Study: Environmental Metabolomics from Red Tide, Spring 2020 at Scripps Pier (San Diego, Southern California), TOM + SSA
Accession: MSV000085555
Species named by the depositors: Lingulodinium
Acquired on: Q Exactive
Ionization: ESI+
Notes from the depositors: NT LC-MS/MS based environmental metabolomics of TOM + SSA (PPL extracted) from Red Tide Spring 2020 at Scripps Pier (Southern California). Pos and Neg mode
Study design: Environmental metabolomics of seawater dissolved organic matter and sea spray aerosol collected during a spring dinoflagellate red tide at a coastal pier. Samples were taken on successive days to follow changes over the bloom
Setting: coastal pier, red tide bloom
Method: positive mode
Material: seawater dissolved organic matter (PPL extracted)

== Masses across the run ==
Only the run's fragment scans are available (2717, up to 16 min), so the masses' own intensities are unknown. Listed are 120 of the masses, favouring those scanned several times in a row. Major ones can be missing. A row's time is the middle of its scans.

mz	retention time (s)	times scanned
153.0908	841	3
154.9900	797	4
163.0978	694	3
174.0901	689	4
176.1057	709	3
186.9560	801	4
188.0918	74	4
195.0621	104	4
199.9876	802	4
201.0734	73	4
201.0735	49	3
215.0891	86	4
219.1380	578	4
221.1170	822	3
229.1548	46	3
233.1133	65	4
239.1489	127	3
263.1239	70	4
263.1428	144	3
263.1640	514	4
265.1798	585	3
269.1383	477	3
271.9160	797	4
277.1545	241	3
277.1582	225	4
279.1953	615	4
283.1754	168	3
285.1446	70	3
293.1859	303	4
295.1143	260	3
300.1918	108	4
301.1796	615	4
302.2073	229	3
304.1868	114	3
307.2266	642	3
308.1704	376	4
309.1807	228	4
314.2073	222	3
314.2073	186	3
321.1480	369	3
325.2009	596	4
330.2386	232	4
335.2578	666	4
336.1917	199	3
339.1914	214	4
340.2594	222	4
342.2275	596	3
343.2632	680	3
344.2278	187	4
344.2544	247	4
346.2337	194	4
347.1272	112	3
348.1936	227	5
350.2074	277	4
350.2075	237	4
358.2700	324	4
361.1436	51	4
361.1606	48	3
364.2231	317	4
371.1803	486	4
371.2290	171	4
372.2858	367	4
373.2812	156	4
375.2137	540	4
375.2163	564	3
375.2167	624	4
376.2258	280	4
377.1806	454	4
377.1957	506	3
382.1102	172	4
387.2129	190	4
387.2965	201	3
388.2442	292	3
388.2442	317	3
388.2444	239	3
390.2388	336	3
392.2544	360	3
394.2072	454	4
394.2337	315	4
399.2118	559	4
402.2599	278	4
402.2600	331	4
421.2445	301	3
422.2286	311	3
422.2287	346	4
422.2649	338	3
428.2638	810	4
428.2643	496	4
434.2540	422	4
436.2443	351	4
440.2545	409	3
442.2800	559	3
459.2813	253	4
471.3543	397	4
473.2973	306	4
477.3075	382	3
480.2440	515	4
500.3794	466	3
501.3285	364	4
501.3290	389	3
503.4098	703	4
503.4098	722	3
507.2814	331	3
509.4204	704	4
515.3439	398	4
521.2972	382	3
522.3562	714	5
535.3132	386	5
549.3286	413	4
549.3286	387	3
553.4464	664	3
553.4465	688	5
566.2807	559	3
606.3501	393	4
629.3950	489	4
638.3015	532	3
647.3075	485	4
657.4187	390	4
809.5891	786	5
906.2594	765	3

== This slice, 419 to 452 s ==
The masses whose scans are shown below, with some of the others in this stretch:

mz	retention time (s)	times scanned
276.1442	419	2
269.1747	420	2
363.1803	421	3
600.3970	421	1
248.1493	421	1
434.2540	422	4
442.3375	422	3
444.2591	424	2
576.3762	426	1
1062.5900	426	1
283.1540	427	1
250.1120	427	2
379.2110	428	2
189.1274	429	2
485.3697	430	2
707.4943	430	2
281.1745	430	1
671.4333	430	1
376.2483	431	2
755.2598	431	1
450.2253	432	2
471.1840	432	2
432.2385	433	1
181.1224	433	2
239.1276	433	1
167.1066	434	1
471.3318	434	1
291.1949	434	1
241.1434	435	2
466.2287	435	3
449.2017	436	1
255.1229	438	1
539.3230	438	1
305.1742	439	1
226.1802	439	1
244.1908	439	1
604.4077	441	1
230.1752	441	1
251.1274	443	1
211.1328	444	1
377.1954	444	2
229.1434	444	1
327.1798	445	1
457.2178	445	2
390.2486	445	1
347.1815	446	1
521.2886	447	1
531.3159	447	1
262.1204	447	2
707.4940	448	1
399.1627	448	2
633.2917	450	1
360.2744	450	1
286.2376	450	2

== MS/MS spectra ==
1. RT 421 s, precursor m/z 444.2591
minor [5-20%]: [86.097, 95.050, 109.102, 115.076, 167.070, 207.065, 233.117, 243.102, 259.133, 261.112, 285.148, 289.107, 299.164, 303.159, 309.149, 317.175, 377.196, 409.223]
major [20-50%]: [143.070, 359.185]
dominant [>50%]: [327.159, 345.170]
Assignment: Ion C22H38NO8+, likely [M+NH4]+ of C22H34O8; structure open.
Assigned peaks: 95.050 = C6H7O+; 109.102 = C8H13+; 115.076 = C6H11O2+; 143.070 = C7H11O3+; 167.070 = C9H11O3+; 207.065 = C11H11O4+; 233.117 = C14H17O3+; 243.102 = C15H15O3+; 299.164 = C19H23O3+; 317.175 = C19H25O4+; 327.159 = C20H23O4+; 345.170 = C20H25O5+; 359.185 = C21H27O5+; 377.196 = C21H29O6+; 409.223 = C22H33O7+ loss of H2O + NH3

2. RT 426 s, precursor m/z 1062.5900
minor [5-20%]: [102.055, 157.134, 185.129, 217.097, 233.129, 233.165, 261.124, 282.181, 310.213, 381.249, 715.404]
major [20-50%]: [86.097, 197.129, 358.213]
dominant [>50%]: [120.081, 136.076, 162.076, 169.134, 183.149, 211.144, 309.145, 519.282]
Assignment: Small ions: 169.134 C9H17N2O+, 162.076 C6H12NO4+, 157.134 C8H17N2O+, 136.076 C8H10NO+, 102.055 C4H8NO2+, 86.097 C5H12N+. Commonly read as 136.076 (tyrosine immonium), 86.097 (leucine or isoleucine immonium), though other structures fit. Formula: undetermined. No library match.

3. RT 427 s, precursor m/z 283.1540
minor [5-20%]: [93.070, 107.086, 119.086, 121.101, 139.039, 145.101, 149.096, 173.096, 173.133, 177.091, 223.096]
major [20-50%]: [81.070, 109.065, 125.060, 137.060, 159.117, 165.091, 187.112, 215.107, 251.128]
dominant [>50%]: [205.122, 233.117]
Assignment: The ion is C15H23O5+.
Assigned peaks: 81.070 = C6H9+; 93.070 = C7H9+; 107.086 = C8H11+; 109.065 = C7H9O+; 119.086 = C9H11+; 121.101 = C9H13+; 125.060 = C7H9O2+; 137.060 = C8H9O2+; 139.039 = C7H7O3+; 145.101 = C11H13+; 149.096 = C10H13O+; 159.117 = C12H15+; 165.091 = C10H13O2+; 173.096 = C12H13O+; 173.133 = C13H17+; 177.091 = C11H13O2+; 187.112 = C13H15O+; 205.122 = C13H17O2+ loss of C2H6O3; 215.107 = C14H15O2+; 223.096 = C12H15O4+ loss of C3H8O; 233.117 = C14H17O3+; 251.128 = C14H19O4+ loss of CH4O

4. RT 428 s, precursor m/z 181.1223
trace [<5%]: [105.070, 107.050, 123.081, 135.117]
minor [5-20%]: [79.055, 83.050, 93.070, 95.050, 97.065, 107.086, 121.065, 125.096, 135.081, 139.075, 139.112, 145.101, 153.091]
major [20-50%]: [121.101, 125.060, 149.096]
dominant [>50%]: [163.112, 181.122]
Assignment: The ion is C11H17O2+.
Assigned peaks: 79.055 = C6H7+; 83.050 = C5H7O+ loss of C6H10O; 93.070 = C7H9+ loss of C4H8O2; 95.050 = C6H7O+ loss of C5H10O; 97.065 = C6H9O+ loss of C5H8O; 105.070 = C8H9+ loss of C3H8O2; 107.050 = C7H7O+ loss of C4H10O; 107.086 = C8H11+ loss of C3H6O2; 121.065 = C8H9O+ loss of C3H8O; 121.101 = C9H13+ loss of C2H4O2; 123.081 = C8H11O+ loss of C3H6O; 125.060 = C7H9O2+ loss of C4H8; 125.096 = C8H13O+ loss of C3H4O; 135.081 = C9H11O+ loss of C2H6O; 135.117 = C10H15+ loss of CH2O2; 139.075 = C8H11O2+ loss of C3H6; 139.112 = C9H15O+ loss of C2H2O; 145.101 = C11H13+ loss of 2 H2O; 149.096 = C10H13O+ loss of CH4O; 153.091 = C9H13O2+ loss of C2H4; 163.112 = C11H15O+ loss of H2O; 181.122 = precursor

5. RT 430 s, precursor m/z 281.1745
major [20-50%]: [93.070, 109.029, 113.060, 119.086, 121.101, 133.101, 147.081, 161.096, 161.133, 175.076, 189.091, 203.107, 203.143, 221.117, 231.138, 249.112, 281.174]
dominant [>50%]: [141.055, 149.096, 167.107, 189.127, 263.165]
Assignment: The ion is C16H25O4+.
Assigned peaks: 93.070 = C7H9+; 109.029 = C6H5O2+; 113.060 = C6H9O2+; 119.086 = C9H11+; 121.101 = C9H13+; 133.101 = C10H13+; 141.055 = C7H9O3+; 147.081 = C10H11O+; 149.096 = C10H13O+; 161.096 = C11H13O+; 161.133 = C12H17+; 167.107 = C10H15O2+; 189.127 = C13H17O+ loss of C3H8O3; 203.107 = C13H15O2+; 203.143 = C14H19O+ loss of C2H6O3; 221.117 = C13H17O3+ loss of C3H8O; 231.138 = C15H19O2+; 263.165 = C16H23O3+ loss of H2O; 281.174 = precursor

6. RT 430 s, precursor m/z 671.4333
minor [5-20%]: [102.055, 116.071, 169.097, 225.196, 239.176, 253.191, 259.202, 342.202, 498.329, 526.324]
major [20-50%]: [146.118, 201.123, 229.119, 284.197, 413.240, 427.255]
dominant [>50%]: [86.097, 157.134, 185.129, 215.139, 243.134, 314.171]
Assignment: Ion C32H59N6O9+, likely [M+H]+ of C32H58N6O9; structure open.
Assigned peaks: 86.097 = C5H12N+; 102.055 = C4H8NO2+; 116.071 = C5H10NO2+; 146.118 = C7H16NO2+; 157.134 = C8H17N2O+; 169.097 = C8H13N2O2+; 185.129 = C9H17N2O2+; 201.123 = C9H17N2O3+; 215.139 = C10H19N2O3+; 225.196 = C13H25N2O+; 229.119 = C10H17N2O4+; 239.176 = C13H23N2O2+; 243.134 = C11H19N2O4+; 253.191 = C14H25N2O2+; 259.202 = C13H27N2O3+; 284.197 = C14H26N3O3+; 314.171 = C14H24N3O5+; 342.202 = C16H28N3O5+; 413.240 = C19H33N4O6+; 427.255 = C20H35N4O6+; 498.329 = C24H44N5O6+; 526.324 = C25H44N5O7+

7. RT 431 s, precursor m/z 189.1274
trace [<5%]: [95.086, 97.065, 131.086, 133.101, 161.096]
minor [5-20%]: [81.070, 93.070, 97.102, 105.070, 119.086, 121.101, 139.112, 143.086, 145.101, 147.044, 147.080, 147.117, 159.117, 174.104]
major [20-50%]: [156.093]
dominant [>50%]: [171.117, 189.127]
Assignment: The ion is C13H17O+.
Assigned peaks: 81.070 = C6H9+; 93.070 = C7H9+ loss of C6H8O; 95.086 = C7H11+ loss of C6H6O; 97.065 = C6H9O+ loss of C7H8; 97.102 = C7H13+ loss of C6H4O; 105.070 = C8H9+ loss of C5H8O; 119.086 = C9H11+ loss of C4H6O; 121.101 = C9H13+ loss of C4H4O; 131.086 = C10H11+ loss of C3H6O; 133.101 = C10H13+ loss of C3H4O; 139.112 = C9H15O+ loss of C4H2; 143.086 = C11H11+ loss of C2H6O; 145.101 = C11H13+ loss of C2H4O; 147.080 = C10H11O+ loss of C3H6; 147.117 = C11H15+ loss of C2H2O; 156.093 = C12H12+•; 159.117 = C12H15+ loss of CH2O; 161.096 = C11H13O+ loss of C2H4; 171.117 = C13H15+ loss of H2O; 174.104 = C12H14O+•; 189.127 = precursor

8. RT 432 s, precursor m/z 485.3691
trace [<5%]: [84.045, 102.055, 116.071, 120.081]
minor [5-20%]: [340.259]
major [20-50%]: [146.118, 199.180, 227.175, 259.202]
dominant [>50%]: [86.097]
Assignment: Tentatively COC(=O)C(CC(C)C)NC(=O)C(CC(C)C)NC(=O)C(CC(C)C)NC(=O)C(N)CC(C)C or a related isomer (C25H48N4O5, [M+H]+). Likely class: Polypeptides.
Ranked candidates for C25H48N4O5 [M+H]+: COC(=O)C(CC(C)C)NC(=O)C(CC(C)C)NC(=O)C(CC(C)C)NC(=O)C(N)CC(C)C: 0.34; other: 0.66
Assigned peaks: 86.097 = C5H12N+; 146.118 = C7H16NO2+; 199.180 = C11H23N2O+; 227.175 = C12H23N2O2+; 259.202 = C13H27N2O3+; 340.259 = C18H34N3O3+

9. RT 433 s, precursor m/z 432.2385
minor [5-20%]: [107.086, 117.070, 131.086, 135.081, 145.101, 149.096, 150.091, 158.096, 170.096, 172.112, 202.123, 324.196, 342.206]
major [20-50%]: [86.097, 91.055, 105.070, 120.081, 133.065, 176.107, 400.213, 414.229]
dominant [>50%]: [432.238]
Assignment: Ion C24H34NO6+, likely [M+H]+ of C24H33NO6; structure open.
Assigned peaks: 86.097 = C5H12N+; 91.055 = C7H7+; 105.070 = C8H9+; 107.086 = C8H11+; 117.070 = C9H9+; 131.086 = C10H11+; 133.065 = C9H9O+; 135.081 = C9H11O+; 145.101 = C11H13+; 149.096 = C10H13O+; 150.091 = C9H12NO+; 158.096 = C11H12N+; 170.096 = C12H12N+; 172.112 = C12H14N+; 176.107 = C11H14NO+; 202.123 = C13H16NO+; 324.196 = C21H26NO2+; 342.206 = C21H28NO3+ loss of C3H6O3; 400.213 = C23H30NO5+ loss of CH4O; 414.229 = C24H32NO5+ loss of H2O; 432.238 = precursor

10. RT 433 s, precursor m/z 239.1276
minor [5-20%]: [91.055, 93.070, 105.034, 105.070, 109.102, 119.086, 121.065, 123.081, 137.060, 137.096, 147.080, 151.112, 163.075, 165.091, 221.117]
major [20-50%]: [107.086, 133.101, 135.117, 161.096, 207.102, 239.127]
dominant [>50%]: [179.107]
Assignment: Ion C13H19O4+, likely [M+H]+ of C13H18O4; structure open.
Assigned peaks: 91.055 = C7H7+; 93.070 = C7H9+; 105.034 = C7H5O+; 105.070 = C8H9+; 107.086 = C8H11+; 109.102 = C8H13+; 119.086 = C9H11+; 121.065 = C8H9O+; 123.081 = C8H11O+; 133.101 = C10H13+; 135.117 = C10H15+; 137.060 = C8H9O2+; 137.096 = C9H13O+; 147.080 = C10H11O+ loss of C3H8O3; 151.112 = C10H15O+ loss of C3H4O3; 161.096 = C11H13O+ loss of C2H6O3; 163.075 = C10H11O2+ loss of C3H8O2; 165.091 = C10H13O2+ loss of C3H6O2; 179.107 = C11H15O2+ loss of C2H4O2; 207.102 = C12H15O3+ loss of CH4O; 221.117 = C13H17O3+ loss of H2O; 239.127 = precursor

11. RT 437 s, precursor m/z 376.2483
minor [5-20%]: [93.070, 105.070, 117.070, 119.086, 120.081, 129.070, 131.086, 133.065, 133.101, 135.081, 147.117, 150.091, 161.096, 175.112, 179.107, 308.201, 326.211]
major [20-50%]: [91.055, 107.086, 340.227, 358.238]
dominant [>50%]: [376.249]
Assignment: Ion C22H34NO4+, likely [M+H]+ of C22H33NO4; structure open.
Assigned peaks: 91.055 = C7H7+; 93.070 = C7H9+; 105.070 = C8H9+; 107.086 = C8H11+; 117.070 = C9H9+; 119.086 = C9H11+; 129.070 = C10H9+; 131.086 = C10H11+; 133.065 = C9H9O+; 133.101 = C10H13+; 135.081 = C9H11O+; 147.117 = C11H15+; 150.091 = C9H12NO+; 161.096 = C11H13O+; 175.112 = C12H15O+; 179.107 = C11H15O2+; 308.201 = C21H26NO+; 326.211 = C21H28NO2+; 340.227 = C22H30NO2+ loss of 2 H2O; 358.238 = C22H32NO3+ loss of H2O; 376.249 = precursor

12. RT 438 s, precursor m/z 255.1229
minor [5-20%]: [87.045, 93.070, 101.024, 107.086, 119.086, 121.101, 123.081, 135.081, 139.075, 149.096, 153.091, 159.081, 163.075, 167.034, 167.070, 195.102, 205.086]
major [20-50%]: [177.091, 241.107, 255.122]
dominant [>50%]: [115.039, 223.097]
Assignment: The ion is C13H19O5+.
Assigned peaks: 87.045 = C4H7O2+; 93.070 = C7H9+; 101.024 = C4H5O3+; 107.086 = C8H11+; 115.039 = C5H7O3+; 119.086 = C9H11+; 121.101 = C9H13+; 123.081 = C8H11O+; 135.081 = C9H11O+; 139.075 = C8H11O2+; 149.096 = C10H13O+; 153.091 = C9H13O2+; 159.081 = C11H11O+; 163.075 = C10H11O2+ loss of C3H8O3; 167.034 = C8H7O4+ loss of C5H12O; 167.070 = C9H11O3+ loss of C4H8O2; 177.091 = C11H13O2+ loss of C2H6O3; 195.102 = C11H15O3+ loss of C2H4O2; 205.086 = C12H13O3+; 223.097 = C12H15O4+ loss of CH4O; 241.107 = C12H17O5+ loss of CH2; 255.122 = precursor

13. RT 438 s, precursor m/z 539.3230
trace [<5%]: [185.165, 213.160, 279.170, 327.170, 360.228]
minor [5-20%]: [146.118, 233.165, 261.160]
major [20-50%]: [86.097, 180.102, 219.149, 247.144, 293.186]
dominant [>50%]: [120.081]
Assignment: Ion C30H43N4O5+, likely [M+H]+ of C30H42N4O5; structure open.
Ranked candidates for C30H42N4O5 [M+H]+: COC(=O)C(Cc1ccccc1)NC(=O)C(CC(C)C)NC(=O)C(NC(=O)C(N)Cc1ccccc1)C(C)C (in silico): 0.13; COC(=O)C(Cc1ccccc1)NC(=O)C(CC(C)C)NC(=O)C(Cc1ccccc1)NC(=O)CCCCN: 0.04; other: 0.83
Assigned peaks: 86.097 = C5H12N+; 146.118 = C7H16NO2+; 180.102 = C10H14NO2+; 185.165 = C10H21N2O+; 219.149 = C13H19N2O+; 233.165 = C14H21N2O+; 247.144 = C14H19N2O2+; 261.160 = C15H21N2O2+; 279.170 = C15H23N2O3+; 293.186 = C16H25N2O3+; 360.228 = C20H30N3O3+

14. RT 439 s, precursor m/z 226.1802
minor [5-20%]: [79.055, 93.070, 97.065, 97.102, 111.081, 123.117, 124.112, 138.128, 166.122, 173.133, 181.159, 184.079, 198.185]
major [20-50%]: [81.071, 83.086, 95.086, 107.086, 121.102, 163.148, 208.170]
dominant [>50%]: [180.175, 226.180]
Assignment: The ion is C13H24NO2+.
Ranked candidates: 13-amino-13-oxotridecanoic acid, NC(=O)CCCCCCCCCCCC(=O)O as [M+H-H2O]+ (in silico): 0.09; azacyclotetradecane-2,14-dione, O=C1CCCCCCCCCCCC(=O)N1 as [M+H]+: 0.03; 12-(methylamino)-12-oxododecanoic acid, CNC(=O)CCCCCCCCCCC(=O)O as [M+H-H2O]+: 0.03; other: 0.85
Assigned peaks: 79.055 = C6H7+; 81.071 = C6H9+; 83.086 = C6H11+; 93.070 = C7H9+; 95.086 = C7H11+; 97.065 = C6H9O+; 97.102 = C7H13+; 107.086 = C8H11+; 111.081 = C7H11O+; 121.102 = C9H13+; 123.117 = C9H15+; 124.112 = C8H14N+; 138.128 = C9H16N+ loss of C4H8O2; 163.148 = C12H19+ loss of CH5NO2; 166.122 = C10H16NO+ loss of C3H8O; 173.133 = C13H17+ loss of 2 H2O + NH3; 180.175 = C12H22N+ loss of CH2O2; 181.159 = C12H21O+ loss of CH3NO; 198.185 = C12H24NO+ loss of CO; 208.170 = C13H22NO+ loss of H2O; 226.180 = precursor

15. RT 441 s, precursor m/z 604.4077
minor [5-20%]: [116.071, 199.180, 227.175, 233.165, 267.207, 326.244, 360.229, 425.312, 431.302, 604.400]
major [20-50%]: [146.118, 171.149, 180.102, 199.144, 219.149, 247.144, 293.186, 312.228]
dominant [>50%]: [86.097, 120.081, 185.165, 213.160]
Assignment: Ion formula probably C32H54N5O6+.
Assigned peaks: 86.097 = C5H12N+; 116.071 = C5H10NO2+; 146.118 = C7H16NO2+; 171.149 = C9H19N2O+; 180.102 = C10H14NO2+; 185.165 = C10H21N2O+; 199.144 = C10H19N2O2+; 199.180 = C11H23N2O+; 213.160 = C11H21N2O2+; 219.149 = C13H19N2O+; 227.175 = C12H23N2O2+; 233.165 = C14H21N2O+; 247.144 = C14H19N2O2+; 267.207 = C15H27N2O2+; 293.186 = C16H25N2O3+; 312.228 = C16H30N3O3+; 326.244 = C17H32N3O3+; 360.229 = C20H30N3O3+; 425.312 = C22H41N4O4+; 431.302 = C24H39N4O3+

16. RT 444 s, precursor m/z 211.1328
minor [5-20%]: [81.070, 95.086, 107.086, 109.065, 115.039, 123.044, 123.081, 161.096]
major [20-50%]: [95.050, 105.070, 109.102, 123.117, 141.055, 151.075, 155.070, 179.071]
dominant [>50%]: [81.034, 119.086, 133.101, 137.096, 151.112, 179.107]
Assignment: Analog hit: Methyl jasmonate | CCC=CCC1C(=O)CCC1CC(=O)OC | [M+H]+ | delta -14.0157 | -CH2. So [M+H]+ of C12H18O3. Treat the relationship as a lead only.
Assigned peaks: 81.034 = C5H5O+; 81.070 = C6H9+; 95.050 = C6H7O+; 95.086 = C7H11+; 105.070 = C8H9+; 107.086 = C8H11+; 109.065 = C7H9O+; 109.102 = C8H13+; 119.086 = C9H11+ loss of C3H8O3; 123.044 = C7H7O2+ loss of C5H12O; 123.081 = C8H11O+ loss of C4H8O2; 123.117 = C9H15+ loss of C3H4O3; 133.101 = C10H13+ loss of C2H6O3; 137.096 = C9H13O+ loss of C3H6O2; 151.075 = C9H11O2+ loss of C3H8O; 151.112 = C10H15O+ loss of C2H4O2; 155.070 = C8H11O3+ loss of C4H8; 161.096 = C11H13O+; 179.107 = C11H15O2+ loss of CH4O

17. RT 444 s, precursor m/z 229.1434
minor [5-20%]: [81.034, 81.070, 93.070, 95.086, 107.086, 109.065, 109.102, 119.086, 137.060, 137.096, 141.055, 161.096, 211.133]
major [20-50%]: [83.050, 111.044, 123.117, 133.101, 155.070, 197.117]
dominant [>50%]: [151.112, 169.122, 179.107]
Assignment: Ion C12H21O4+, likely [M+H]+ of C12H20O4; structure open.
Assigned peaks: 81.034 = C5H5O+; 81.070 = C6H9+; 83.050 = C5H7O+; 93.070 = C7H9+; 95.086 = C7H11+; 107.086 = C8H11+; 109.065 = C7H9O+; 109.102 = C8H13+; 111.044 = C6H7O2+; 119.086 = C9H11+; 123.117 = C9H15+; 133.101 = C10H13+; 137.096 = C9H13O+ loss of C3H8O3; 141.055 = C7H9O3+ loss of C5H12O; 151.112 = C10H15O+ loss of C2H6O3; 155.070 = C8H11O3+ loss of C4H10O; 161.096 = C11H13O+; 169.122 = C10H17O2+ loss of C2H4O2; 179.107 = C11H15O2+; 197.117 = C11H17O3+ loss of CH4O; 211.133 = C12H19O3+ loss of H2O

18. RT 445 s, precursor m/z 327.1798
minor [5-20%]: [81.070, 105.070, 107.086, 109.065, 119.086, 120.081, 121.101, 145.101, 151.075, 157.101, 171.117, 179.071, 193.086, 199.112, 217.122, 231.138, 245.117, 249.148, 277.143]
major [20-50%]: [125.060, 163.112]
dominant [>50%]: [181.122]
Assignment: Neutral losses: C6H10O4 to 181.122. Candidate ion formulas, none certain: C17H27O6+ 0.85. If C17H27O6+: assigned product ions: 277.143 C16H21O4+, 249.148 C15H21O3+, 245.117 C15H17O3+, 231.138 C15H19O2+, 217.122 C14H17O2+, 199.112 C14H15O+, 193.086 C11H13O3+, 181.122 C11H17O2+, 179.071 C10H11O3+, 171.117 C13H15+, 163.112 C11H15O+, 157.101 C12H13+, 151.075 C9H11O2+, 145.101 C11H13+, 125.060 C7H9O2+, 121.101 C9H13+, 119.086 C9H11+, 109.065 C7H9O+, 107.086 C8H11+, 105.070 C8H9+, 81.070 C6H9+. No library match. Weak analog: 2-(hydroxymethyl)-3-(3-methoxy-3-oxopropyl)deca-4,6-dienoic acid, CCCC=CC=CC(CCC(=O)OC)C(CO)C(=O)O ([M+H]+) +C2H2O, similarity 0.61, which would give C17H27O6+.

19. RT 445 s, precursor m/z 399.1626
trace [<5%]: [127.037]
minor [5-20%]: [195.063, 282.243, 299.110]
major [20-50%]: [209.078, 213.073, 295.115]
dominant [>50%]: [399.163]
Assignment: Ion C17H28NaO9+, likely [M+Na]+ of C17H28O9; structure open. Likely class: Carboxylic acids and derivatives.
Ranked candidates for C17H28O9 [M+Na]+: COC(=O)CC(C)OC(=O)CC(C)OC(=O)CC(C)OC(=O)CC(C)O (in silico): 0.15; other: 0.85
Assigned peaks: 127.037 = C4H8NaO3+; 195.063 = C8H12NaO4+; 209.078 = C9H14NaO4+; 213.073 = C8H14NaO5+; 295.115 = C13H20NaO6+; 299.110 = C12H20NaO7+; 399.163 = precursor

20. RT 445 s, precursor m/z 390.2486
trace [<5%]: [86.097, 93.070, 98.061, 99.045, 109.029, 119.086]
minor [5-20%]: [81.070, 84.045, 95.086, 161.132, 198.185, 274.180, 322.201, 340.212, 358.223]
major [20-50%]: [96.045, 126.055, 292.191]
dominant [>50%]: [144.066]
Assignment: The ion is C19H36NO7+.
Assigned peaks: 81.070 = C6H9+; 84.045 = C4H6NO+; 95.086 = C7H11+; 96.045 = C5H6NO+; 99.045 = C5H7O2+; 109.029 = C6H5O2+; 126.055 = C6H8NO2+; 144.066 = C6H10NO3+; 161.132 = C12H17+; 198.185 = C12H24NO+; 274.180 = C17H24NO2+; 292.191 = C17H26NO3+; 322.201 = C18H28NO4+; 340.212 = C18H30NO5+; 358.223 = C18H32NO6+ loss of CH4O

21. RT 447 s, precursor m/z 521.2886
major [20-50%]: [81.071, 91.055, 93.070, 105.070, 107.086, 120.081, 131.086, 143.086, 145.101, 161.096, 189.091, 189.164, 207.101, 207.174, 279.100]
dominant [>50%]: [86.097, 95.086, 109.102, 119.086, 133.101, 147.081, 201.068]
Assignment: Small ions: 145.101 C11H13+, 143.086 C11H11+, 133.101 C10H13+, 131.086 C10H11+, 119.086 C9H11+, 109.102 C8H13+, 107.086 C8H11+, 105.070 C8H9+, 95.086 C7H11+, 93.070 C7H9+, 91.055 C7H7+, 86.097 C5H12N+. Commonly read as 91.055 (benzyl or tropylium), 86.097 (leucine or isoleucine immonium), though other structures fit. Formula: undetermined. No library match.

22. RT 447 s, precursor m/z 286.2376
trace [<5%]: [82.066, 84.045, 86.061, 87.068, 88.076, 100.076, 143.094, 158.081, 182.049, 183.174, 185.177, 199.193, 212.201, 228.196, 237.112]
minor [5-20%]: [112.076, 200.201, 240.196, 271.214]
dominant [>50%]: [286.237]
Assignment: Ion formula probably C16H32NO3+.
Assigned peaks: 82.066 = C5H8N+; 84.045 = C4H6NO+; 86.061 = C4H8NO+; 88.076 = C4H10NO+; 100.076 = C5H10NO+; 112.076 = C6H10NO+; 158.081 = C7H12NO3+; 183.174 = C12H23O+; 200.201 = C12H26NO+ loss of C4H6O2; 228.196 = C13H26NO2+ loss of C3H6O; 240.196 = C14H26NO2+ loss of C2H6O; 286.237 = precursor

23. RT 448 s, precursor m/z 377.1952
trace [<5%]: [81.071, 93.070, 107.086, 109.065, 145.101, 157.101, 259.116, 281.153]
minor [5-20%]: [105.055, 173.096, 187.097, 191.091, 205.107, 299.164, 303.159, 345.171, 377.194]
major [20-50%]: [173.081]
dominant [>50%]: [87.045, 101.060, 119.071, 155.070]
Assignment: Ion formula probably C21H29O6+.
Assigned peaks: 81.071 = C6H9+; 87.045 = C4H7O2+; 93.070 = C7H9+; 101.060 = C5H9O2+; 105.055 = C4H9O3+; 107.086 = C8H11+; 109.065 = C7H9O+; 119.071 = C5H11O3+; 145.101 = C11H13+; 155.070 = C8H11O3+; 157.101 = C12H13+; 173.081 = C8H13O4+; 173.096 = C12H13O+; 187.097 = C9H15O4+; 191.091 = C8H15O5+; 205.107 = C9H17O5+; 281.153 = C19H21O2+; 299.164 = C19H23O3+ loss of C2H6O3; 303.159 = C18H23O4+ loss of C3H6O2; 345.171 = C20H25O5+ loss of CH4O; 377.194 = precursor

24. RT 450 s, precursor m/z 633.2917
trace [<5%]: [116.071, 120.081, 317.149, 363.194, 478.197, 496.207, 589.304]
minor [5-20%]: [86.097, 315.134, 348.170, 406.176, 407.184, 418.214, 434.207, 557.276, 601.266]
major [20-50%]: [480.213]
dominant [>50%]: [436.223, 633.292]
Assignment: Ion C34H41N4O8+, likely [M+H]+ of C34H40N4O8; structure open. Likely class: Tetrapyrroles and derivatives.
Assigned peaks: 86.097 = C5H12N+; 315.134 = C17H19N2O4+; 317.149 = C17H21N2O4+; 348.170 = C21H22N3O2+; 406.176 = C23H24N3O4+; 407.184 = C23H25N3O4+•; 418.214 = C25H28N3O3+; 434.207 = C25H28N3O4+; 436.223 = C25H30N3O4+; 480.213 = C26H30N3O6+; 496.207 = C26H30N3O7+; 557.276 = C32H37N4O5+ loss of C2H4O3; 601.266 = C33H37N4O7+ loss of CH4O; 633.292 = precursor

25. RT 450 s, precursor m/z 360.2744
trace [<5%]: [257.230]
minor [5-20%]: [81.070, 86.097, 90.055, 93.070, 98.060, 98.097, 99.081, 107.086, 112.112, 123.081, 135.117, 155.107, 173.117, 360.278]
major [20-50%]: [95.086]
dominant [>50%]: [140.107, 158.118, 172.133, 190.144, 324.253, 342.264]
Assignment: Ion C19H38NO5+, likely [M+H]+ of C19H37NO5; structure open.
Assigned peaks: 81.070 = C6H9+; 86.097 = C5H12N+; 90.055 = C3H8NO2+; 93.070 = C7H9+; 95.086 = C7H11+; 98.060 = C5H8NO+; 98.097 = C6H12N+; 99.081 = C6H11O+; 107.086 = C8H11+; 112.112 = C7H14N+; 123.081 = C8H11O+; 135.117 = C10H15+; 140.107 = C8H14NO+; 155.107 = C9H15O2+; 158.118 = C8H16NO2+; 172.133 = C9H18NO2+; 173.117 = C9H17O3+; 190.144 = C9H20NO3+; 324.253 = C19H34NO3+ loss of 2 H2O; 342.264 = C19H36NO4+ loss of H2O; 360.278 = precursor

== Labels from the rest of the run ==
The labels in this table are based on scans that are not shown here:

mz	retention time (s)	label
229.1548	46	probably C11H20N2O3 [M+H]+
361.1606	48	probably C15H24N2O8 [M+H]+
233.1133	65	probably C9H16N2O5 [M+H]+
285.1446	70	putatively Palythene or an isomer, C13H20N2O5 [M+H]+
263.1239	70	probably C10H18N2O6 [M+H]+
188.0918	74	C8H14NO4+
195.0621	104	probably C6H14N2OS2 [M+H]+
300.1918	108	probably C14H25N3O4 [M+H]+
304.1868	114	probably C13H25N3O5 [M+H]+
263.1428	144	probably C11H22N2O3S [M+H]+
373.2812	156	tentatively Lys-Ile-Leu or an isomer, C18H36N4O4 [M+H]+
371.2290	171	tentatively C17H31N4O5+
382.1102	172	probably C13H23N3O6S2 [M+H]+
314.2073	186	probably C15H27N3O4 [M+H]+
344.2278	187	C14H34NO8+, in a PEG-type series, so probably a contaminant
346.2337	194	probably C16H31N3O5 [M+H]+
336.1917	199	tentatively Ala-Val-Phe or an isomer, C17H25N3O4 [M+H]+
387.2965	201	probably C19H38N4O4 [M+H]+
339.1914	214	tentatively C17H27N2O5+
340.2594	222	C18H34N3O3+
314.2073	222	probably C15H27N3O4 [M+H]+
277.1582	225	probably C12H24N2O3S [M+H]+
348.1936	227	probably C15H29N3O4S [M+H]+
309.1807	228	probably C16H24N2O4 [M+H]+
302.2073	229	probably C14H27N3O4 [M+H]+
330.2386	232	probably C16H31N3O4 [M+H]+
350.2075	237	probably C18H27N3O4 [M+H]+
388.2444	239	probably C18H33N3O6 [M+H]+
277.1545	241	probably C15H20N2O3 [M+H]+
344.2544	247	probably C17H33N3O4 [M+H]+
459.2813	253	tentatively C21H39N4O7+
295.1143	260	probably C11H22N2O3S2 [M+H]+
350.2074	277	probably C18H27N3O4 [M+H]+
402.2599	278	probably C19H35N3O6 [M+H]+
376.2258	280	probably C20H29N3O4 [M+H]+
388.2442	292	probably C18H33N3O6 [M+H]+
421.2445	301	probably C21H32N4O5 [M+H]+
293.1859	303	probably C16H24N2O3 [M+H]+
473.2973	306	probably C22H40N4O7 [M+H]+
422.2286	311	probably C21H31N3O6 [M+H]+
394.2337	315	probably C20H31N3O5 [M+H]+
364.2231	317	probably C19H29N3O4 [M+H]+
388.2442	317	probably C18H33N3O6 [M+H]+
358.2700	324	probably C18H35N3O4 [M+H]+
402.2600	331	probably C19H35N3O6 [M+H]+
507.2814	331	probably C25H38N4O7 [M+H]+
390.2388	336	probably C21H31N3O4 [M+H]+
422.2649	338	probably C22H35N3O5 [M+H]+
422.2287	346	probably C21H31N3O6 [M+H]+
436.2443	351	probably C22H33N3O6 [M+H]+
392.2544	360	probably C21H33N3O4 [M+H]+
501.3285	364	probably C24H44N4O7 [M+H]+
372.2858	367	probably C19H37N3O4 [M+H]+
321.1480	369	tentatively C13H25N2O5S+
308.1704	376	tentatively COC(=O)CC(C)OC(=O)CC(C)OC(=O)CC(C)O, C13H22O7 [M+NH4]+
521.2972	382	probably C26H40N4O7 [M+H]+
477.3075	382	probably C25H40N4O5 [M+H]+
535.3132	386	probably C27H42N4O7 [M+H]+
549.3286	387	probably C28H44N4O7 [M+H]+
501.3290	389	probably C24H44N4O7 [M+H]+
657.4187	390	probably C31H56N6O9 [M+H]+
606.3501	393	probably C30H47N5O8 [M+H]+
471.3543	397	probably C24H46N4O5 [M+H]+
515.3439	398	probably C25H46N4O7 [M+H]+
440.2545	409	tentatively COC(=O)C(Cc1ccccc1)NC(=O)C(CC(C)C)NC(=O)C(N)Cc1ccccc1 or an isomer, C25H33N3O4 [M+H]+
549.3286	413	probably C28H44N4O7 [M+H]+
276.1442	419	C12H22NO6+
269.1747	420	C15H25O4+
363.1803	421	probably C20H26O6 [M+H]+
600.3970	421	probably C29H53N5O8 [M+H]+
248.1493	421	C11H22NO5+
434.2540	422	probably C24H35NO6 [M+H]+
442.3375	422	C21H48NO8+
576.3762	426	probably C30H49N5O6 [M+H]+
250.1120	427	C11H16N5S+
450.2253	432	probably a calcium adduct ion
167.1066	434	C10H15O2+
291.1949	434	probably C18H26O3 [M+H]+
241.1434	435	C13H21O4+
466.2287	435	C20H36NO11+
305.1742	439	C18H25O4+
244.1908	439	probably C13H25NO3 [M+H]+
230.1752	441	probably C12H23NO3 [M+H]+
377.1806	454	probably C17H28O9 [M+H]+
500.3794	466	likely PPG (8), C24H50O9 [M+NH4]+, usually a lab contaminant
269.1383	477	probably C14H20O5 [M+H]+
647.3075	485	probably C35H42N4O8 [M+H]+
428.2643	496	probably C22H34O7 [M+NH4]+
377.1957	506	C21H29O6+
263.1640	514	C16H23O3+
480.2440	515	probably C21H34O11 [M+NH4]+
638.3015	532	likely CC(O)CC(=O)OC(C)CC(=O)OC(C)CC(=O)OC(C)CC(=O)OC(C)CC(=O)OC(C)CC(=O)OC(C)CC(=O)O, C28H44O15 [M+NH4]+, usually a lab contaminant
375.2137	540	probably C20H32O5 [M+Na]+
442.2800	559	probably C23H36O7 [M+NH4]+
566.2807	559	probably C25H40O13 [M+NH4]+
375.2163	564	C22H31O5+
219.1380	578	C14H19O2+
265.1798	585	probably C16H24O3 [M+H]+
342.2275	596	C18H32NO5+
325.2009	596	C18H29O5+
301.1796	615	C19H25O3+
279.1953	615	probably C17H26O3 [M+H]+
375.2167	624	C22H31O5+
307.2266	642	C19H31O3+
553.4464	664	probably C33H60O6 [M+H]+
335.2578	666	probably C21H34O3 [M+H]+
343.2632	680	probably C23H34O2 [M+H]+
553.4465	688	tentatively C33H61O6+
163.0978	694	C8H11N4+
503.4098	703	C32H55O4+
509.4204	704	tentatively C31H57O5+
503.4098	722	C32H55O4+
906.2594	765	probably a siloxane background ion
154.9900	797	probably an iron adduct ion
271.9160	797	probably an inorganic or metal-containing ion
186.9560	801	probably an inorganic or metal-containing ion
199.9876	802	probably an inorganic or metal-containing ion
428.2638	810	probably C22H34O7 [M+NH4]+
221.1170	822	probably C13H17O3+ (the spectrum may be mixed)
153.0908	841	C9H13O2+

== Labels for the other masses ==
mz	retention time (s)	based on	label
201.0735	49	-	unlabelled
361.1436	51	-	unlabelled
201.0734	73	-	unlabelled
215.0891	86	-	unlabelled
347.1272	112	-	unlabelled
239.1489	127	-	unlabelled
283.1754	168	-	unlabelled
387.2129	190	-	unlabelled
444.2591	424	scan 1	probably C22H34O8 [M+NH4]+
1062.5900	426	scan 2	unlabelled
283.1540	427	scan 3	C15H23O5+
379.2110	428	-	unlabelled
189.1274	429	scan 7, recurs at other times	C13H17O+ (perhaps background, or a peak's tail)
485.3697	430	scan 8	tentatively COC(=O)C(CC(C)C)NC(=O)C(CC(C)C)NC(=O)C(CC(C)C)NC(=O)C(N)CC(C)C or an isomer, C25H48N4O5 [M+H]+
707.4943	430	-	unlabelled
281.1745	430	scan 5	C16H25O4+
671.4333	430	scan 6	probably C32H58N6O9 [M+H]+
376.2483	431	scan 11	probably C22H33NO4 [M+H]+
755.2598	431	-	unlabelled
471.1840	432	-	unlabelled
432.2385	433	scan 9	probably C24H33NO6 [M+H]+
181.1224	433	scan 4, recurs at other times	C11H17O2+ (perhaps background, or a peak's tail)
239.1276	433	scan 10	probably C13H18O4 [M+H]+
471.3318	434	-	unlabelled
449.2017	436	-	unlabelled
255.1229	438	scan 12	C13H19O5+
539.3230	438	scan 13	probably C30H42N4O5 [M+H]+
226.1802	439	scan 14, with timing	probably [M+H-H2O]+ of the molecule that gives 244.1908 (C13H25NO3)
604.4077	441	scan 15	tentatively C32H54N5O6+
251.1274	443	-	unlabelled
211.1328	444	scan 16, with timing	probably [M+H-H2O]+ of the molecule that gives 229.1434 (C12H20O4)
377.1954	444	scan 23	tentatively C21H29O6+
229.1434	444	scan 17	probably C12H20O4 [M+H]+
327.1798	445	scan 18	unlabelled
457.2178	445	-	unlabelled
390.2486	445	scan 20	C19H36NO7+
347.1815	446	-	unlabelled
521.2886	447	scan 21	unlabelled
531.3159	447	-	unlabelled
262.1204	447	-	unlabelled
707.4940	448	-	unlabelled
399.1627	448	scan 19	probably C17H28O9 [M+Na]+
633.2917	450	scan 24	probably C34H40N4O8 [M+H]+
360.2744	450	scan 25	probably C19H37NO5 [M+H]+
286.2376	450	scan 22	tentatively C16H32NO3+
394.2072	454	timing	probably [M+NH4]+ of the molecule that gives 377.1806 (C17H28O9)
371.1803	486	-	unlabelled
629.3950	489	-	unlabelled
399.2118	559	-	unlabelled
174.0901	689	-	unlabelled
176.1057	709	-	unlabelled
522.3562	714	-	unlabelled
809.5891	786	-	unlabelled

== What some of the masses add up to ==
- At 439 s, 2 masses probably come from one molecule, C13H25NO3: 244.1908 [M+H]+ and 226.1802 [M+H-H2O]+.
- At 444 s, 2 masses probably come from one molecule, C12H20O4: 229.1434 [M+H]+ and 211.1328 [M+H-H2O]+.
- At 454 s, 2 masses probably come from one molecule, C17H28O9: 377.1806 [M+H]+ and 394.2072 [M+NH4]+.